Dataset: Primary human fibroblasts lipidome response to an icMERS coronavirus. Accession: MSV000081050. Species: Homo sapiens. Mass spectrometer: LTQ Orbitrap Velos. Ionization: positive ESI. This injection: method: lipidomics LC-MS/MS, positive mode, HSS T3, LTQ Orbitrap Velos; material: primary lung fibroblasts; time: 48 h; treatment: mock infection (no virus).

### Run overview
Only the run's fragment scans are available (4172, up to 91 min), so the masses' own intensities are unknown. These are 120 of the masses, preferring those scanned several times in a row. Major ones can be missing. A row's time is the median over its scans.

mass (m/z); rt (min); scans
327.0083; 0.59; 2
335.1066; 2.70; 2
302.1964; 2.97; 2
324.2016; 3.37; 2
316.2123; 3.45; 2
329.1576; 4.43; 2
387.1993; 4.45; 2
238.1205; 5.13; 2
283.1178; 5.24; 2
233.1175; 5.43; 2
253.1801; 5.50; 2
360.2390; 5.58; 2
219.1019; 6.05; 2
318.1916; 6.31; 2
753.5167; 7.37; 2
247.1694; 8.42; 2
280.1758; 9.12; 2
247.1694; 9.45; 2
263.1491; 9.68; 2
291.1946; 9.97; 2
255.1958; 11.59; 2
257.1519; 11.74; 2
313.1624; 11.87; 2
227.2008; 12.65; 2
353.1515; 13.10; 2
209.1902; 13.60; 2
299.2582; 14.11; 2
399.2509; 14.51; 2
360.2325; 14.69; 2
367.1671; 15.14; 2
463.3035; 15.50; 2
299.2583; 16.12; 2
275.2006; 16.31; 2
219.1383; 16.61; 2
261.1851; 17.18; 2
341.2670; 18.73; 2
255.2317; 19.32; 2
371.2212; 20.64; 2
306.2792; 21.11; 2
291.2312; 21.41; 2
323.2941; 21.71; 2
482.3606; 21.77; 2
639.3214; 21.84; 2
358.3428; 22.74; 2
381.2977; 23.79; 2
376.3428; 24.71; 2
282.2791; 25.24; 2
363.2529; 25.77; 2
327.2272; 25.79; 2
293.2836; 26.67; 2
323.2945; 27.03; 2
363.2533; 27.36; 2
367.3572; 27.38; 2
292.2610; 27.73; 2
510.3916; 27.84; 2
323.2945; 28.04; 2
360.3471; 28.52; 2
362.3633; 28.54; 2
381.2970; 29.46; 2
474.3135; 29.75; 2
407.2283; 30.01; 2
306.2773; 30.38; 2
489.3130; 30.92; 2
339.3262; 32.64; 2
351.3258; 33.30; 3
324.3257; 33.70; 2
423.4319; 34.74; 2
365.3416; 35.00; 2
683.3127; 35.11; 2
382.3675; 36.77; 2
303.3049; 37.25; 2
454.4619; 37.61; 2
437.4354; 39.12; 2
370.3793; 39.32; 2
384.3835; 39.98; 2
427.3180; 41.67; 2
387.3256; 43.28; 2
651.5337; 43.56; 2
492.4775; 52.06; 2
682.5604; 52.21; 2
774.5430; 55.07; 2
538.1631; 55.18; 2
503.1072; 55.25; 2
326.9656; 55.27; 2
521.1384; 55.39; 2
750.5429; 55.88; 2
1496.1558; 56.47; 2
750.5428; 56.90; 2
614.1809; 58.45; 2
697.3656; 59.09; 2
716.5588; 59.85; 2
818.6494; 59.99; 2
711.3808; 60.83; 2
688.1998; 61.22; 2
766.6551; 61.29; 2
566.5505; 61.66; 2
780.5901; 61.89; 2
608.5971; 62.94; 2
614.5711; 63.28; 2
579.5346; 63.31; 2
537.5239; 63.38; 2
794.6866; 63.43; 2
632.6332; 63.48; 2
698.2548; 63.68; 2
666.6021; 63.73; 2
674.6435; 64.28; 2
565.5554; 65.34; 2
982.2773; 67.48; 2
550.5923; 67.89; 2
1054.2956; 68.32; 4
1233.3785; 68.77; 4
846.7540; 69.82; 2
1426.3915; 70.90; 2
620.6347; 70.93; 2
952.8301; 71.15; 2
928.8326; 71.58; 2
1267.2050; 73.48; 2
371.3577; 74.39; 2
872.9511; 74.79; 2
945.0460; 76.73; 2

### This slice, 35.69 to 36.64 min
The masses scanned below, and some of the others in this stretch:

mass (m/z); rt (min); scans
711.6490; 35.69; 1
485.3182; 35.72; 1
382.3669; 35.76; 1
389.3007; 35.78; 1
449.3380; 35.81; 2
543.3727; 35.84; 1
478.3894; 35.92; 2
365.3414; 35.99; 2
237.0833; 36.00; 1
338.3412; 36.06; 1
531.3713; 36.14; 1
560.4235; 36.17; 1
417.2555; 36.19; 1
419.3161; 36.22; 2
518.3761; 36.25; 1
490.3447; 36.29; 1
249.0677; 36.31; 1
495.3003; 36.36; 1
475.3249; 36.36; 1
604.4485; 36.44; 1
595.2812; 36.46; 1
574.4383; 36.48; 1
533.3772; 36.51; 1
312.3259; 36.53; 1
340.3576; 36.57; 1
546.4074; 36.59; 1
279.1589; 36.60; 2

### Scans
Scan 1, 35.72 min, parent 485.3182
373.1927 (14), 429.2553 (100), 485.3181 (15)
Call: Ion formula probably C30H46O3P+. Confidence 0.60.
Peak assignments: 373.1927 C22H30O3P+; 429.2553 C26H38O3P+; 485.3181 C30H46O3P+ (precursor)

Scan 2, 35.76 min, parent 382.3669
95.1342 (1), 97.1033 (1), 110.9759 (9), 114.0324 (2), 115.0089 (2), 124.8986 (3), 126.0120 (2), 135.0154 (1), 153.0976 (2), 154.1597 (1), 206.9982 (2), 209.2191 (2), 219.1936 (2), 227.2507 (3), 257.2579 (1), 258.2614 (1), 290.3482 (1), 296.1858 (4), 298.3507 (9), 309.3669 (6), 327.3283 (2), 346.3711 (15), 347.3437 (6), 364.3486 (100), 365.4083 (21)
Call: Ion formula probably C24H48NO2+. A better scan would help confirm this. Some main peaks are unassigned, so the spectrum may be mixed.

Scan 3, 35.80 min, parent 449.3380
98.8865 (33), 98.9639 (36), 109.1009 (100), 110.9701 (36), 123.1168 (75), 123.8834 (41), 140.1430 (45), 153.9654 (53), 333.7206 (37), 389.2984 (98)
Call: Ion formula probably C26H45N2O4+. A better scan would help confirm this.

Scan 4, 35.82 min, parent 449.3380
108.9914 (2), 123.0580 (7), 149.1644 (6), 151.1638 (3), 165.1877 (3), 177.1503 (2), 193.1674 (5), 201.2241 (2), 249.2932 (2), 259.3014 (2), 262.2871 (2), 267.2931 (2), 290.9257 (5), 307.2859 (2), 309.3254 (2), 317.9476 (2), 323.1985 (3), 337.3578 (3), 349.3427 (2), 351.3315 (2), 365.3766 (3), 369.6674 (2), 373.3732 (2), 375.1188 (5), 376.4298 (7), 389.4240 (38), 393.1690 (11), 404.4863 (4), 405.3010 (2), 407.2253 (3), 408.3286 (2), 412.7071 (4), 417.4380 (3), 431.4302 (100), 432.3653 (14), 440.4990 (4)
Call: Ion formula probably C26H45N2O4+. A better scan would help confirm this. Some main peaks are unassigned, so the spectrum may be mixed.

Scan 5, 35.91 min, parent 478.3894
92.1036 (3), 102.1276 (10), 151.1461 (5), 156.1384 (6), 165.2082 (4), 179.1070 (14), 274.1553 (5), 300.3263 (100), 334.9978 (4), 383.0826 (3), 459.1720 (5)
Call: Ion formula probably C29H52NO4+. Confidence 0.68.
Peak assignments: 102.1276 C6H16N+; 156.1384 C9H18NO+; 179.1070 C11H15O2+; 300.3263 C19H42NO+

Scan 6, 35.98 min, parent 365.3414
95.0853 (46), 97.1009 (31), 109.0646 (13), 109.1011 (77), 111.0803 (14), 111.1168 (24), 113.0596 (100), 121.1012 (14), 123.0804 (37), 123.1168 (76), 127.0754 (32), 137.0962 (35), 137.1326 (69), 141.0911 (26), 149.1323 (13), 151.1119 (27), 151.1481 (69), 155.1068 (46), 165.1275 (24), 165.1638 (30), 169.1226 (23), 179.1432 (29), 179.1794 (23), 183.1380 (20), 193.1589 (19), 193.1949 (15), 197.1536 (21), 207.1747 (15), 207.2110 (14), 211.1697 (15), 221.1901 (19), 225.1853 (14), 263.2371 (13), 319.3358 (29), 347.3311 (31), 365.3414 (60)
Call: Ion formula C24H45O2+; adduct and structure open. Confidence 0.96.
Peak assignments: 95.0853 C7H11+; 97.1009 C7H13+; 109.0646 C7H9O+; 109.1011 C8H13+; 111.0803 C7H11O+; 111.1168 C8H15+; 113.0596 C6H9O2+; 121.1012 C9H13+; 123.0804 C8H11O+; 123.1168 C9H15+; 127.0754 C7H11O2+; 137.0962 C9H13O+; 137.1326 C10H17+; 141.0911 C8H13O2+; 149.1323 C11H17+; 151.1119 C10H15O+; 151.1481 C11H19+; 155.1068 C9H15O2+; 165.1275 C11H17O+; 165.1638 C12H21+; 169.1226 C10H17O2+; 179.1432 C12H19O+; 179.1794 C13H23+; 183.1380 C11H19O2+; 193.1589 C13H21O+; 193.1949 C14H25+; 197.1536 C12H21O2+; 207.1747 C14H23O+; 207.2110 C15H27+; 211.1697 C13H23O2+; 221.1901 C15H25O+; 225.1853 C14H25O2+; 263.2371 C18H31O+; 319.3358 C23H43+; 347.3311 C24H43O+; 365.3414 C24H45O2+ (precursor)

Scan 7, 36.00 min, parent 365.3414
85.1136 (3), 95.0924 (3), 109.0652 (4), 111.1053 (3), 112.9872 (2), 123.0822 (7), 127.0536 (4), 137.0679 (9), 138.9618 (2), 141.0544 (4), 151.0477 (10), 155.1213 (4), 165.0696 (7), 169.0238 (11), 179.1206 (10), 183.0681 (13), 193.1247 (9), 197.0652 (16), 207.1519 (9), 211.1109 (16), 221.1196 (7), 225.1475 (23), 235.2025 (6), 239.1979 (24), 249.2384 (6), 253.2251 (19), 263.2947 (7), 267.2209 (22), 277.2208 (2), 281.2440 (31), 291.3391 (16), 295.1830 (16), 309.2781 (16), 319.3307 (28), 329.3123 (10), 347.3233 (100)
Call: Ion formula C24H45O2+; adduct and structure open. A better scan would help confirm this. Some main peaks are unassigned, so the spectrum may be mixed.

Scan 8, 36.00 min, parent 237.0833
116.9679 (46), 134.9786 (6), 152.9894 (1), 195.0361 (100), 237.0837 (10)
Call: Likely inorganic or metal-containing ion. Confidence 0.93.

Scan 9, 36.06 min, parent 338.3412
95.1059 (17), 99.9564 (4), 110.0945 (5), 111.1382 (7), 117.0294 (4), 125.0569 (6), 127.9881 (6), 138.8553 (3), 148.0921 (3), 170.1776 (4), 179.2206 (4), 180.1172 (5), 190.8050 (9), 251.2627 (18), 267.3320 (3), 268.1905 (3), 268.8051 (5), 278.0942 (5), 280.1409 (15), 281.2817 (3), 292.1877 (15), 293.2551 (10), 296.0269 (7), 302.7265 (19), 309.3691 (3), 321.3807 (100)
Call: Ion formula C22H44NO+; adduct and structure open. A better scan would help confirm this. Some main peaks are unassigned, so the spectrum may be mixed.

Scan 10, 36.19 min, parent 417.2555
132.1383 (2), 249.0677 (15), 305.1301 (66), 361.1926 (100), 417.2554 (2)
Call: C25H38O3P+; most likely C25H37O3P as [M+H]+. No structure assigned. Confidence 0.90. Likely class: Benzene and substituted derivatives.
Chance of each structure for C25H37O3P [M+H]+: CC(C)(C)c1ccc(OP(C)(=O)Oc2ccc(C(C)(C)C)cc2C(C)(C)C)cc1 (in silico): 0.08; Cc1ccc(OP(O)Oc2ccc(C(C)(C)C)cc2C(C)(C)C)c(C(C)(C)C)c1: 0.05; Cc1cc(C(C)(C)C)ccc1OP(O)Oc1ccc(C(C)(C)C)cc1C(C)(C)C: 0.04; something else: 0.83
Peak assignments: 249.0677 C13H14O3P+; 305.1301 C17H22O3P+; 361.1926 C21H30O3P+; 417.2554 C25H38O3P+ (precursor)

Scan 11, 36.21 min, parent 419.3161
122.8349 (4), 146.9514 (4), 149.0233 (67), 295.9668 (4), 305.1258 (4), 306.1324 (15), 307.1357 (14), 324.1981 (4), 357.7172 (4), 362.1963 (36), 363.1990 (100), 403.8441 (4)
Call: Ion formula C26H43O4+; adduct and structure open. A better scan would help confirm this. Some main peaks are unassigned, so the spectrum may be mixed.

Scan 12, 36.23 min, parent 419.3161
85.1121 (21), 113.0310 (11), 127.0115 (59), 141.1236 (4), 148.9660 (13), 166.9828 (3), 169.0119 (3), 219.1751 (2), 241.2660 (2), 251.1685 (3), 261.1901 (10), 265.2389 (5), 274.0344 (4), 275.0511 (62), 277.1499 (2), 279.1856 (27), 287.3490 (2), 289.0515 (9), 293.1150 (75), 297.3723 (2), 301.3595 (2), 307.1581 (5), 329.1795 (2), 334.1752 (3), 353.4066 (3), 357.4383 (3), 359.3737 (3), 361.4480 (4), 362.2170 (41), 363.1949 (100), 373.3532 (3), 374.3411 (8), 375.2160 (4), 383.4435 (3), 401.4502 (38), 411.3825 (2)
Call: Ion formula probably C26H43O4+. A better scan would help confirm this. Some main peaks are unassigned, so the spectrum may be mixed.

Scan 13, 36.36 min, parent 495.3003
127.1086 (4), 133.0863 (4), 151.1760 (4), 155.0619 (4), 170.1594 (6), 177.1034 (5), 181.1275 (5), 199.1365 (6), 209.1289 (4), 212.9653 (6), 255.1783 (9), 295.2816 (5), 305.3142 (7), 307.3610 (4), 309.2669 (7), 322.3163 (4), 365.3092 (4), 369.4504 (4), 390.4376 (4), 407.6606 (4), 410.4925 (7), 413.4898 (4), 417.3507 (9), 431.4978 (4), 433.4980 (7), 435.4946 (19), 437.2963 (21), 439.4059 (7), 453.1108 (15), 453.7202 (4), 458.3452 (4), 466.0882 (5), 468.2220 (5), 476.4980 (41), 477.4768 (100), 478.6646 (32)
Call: Ion formula probably C29H45NaO3P+. Another ion of the same compound would help confirm this.

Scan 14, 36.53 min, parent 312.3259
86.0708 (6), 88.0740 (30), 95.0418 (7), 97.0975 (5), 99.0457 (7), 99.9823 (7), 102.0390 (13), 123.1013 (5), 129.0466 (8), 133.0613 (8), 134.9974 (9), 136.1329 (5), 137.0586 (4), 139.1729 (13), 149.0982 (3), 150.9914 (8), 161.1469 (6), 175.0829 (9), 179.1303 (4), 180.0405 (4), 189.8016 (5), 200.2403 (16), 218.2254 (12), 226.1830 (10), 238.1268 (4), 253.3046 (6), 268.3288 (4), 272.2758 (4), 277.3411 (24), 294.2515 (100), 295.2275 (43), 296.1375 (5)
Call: Ion formula probably C20H42NO+. Some main peaks are unassigned, so the spectrum may be mixed.

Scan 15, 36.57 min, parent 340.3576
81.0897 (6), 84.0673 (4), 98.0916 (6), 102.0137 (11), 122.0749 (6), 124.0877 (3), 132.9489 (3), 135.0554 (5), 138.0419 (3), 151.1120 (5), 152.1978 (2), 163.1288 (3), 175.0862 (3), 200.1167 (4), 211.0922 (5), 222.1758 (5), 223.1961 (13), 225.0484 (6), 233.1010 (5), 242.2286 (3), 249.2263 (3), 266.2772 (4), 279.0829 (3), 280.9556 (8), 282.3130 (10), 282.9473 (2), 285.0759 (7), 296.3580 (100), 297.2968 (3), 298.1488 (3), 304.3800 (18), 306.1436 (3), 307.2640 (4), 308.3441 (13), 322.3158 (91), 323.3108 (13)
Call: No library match. No confident formula. Mass differences fit HCl to 304.3800.

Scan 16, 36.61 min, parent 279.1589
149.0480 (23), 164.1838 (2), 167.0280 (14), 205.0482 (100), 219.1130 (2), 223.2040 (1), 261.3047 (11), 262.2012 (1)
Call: Ion formula C16H23O4+; adduct and structure open. A better scan would help confirm this. Some main peaks are unassigned, so the spectrum may be mixed.

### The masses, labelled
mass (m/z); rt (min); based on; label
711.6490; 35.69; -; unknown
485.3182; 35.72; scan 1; tentatively C30H46O3P+
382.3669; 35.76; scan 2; tentatively C24H48NO2+ (the spectrum may be mixed)
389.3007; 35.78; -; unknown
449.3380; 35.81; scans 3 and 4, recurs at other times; tentatively C26H45N2O4+ (perhaps background, or a peak's tail)
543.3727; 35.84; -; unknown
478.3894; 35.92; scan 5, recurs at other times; tentatively C29H52NO4+ (perhaps background, or a peak's tail)
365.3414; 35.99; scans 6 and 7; C24H45O2+
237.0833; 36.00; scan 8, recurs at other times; probably an inorganic or metal-containing ion (perhaps background, or a peak's tail)
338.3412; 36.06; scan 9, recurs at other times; probably C22H44NO+ (the spectrum may be mixed) (perhaps background, or a peak's tail)
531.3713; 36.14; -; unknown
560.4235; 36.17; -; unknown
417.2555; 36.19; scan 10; probably C25H37O3P [M+H]+
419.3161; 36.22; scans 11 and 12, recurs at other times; probably C26H43O4+ (the spectrum may be mixed) (perhaps background, or a peak's tail)
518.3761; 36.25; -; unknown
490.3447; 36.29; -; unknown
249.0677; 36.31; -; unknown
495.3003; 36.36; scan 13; tentatively C29H45NaO3P+
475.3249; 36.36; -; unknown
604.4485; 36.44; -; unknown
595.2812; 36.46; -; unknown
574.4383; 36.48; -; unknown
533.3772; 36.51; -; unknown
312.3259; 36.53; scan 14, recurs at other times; tentatively C20H42NO+ (the spectrum may be mixed) (perhaps background, or a peak's tail)
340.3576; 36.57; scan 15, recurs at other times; unknown (perhaps background, or a peak's tail)
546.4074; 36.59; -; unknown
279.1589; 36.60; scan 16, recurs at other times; probably C16H23O4+ (the spectrum may be mixed) (perhaps background, or a peak's tail)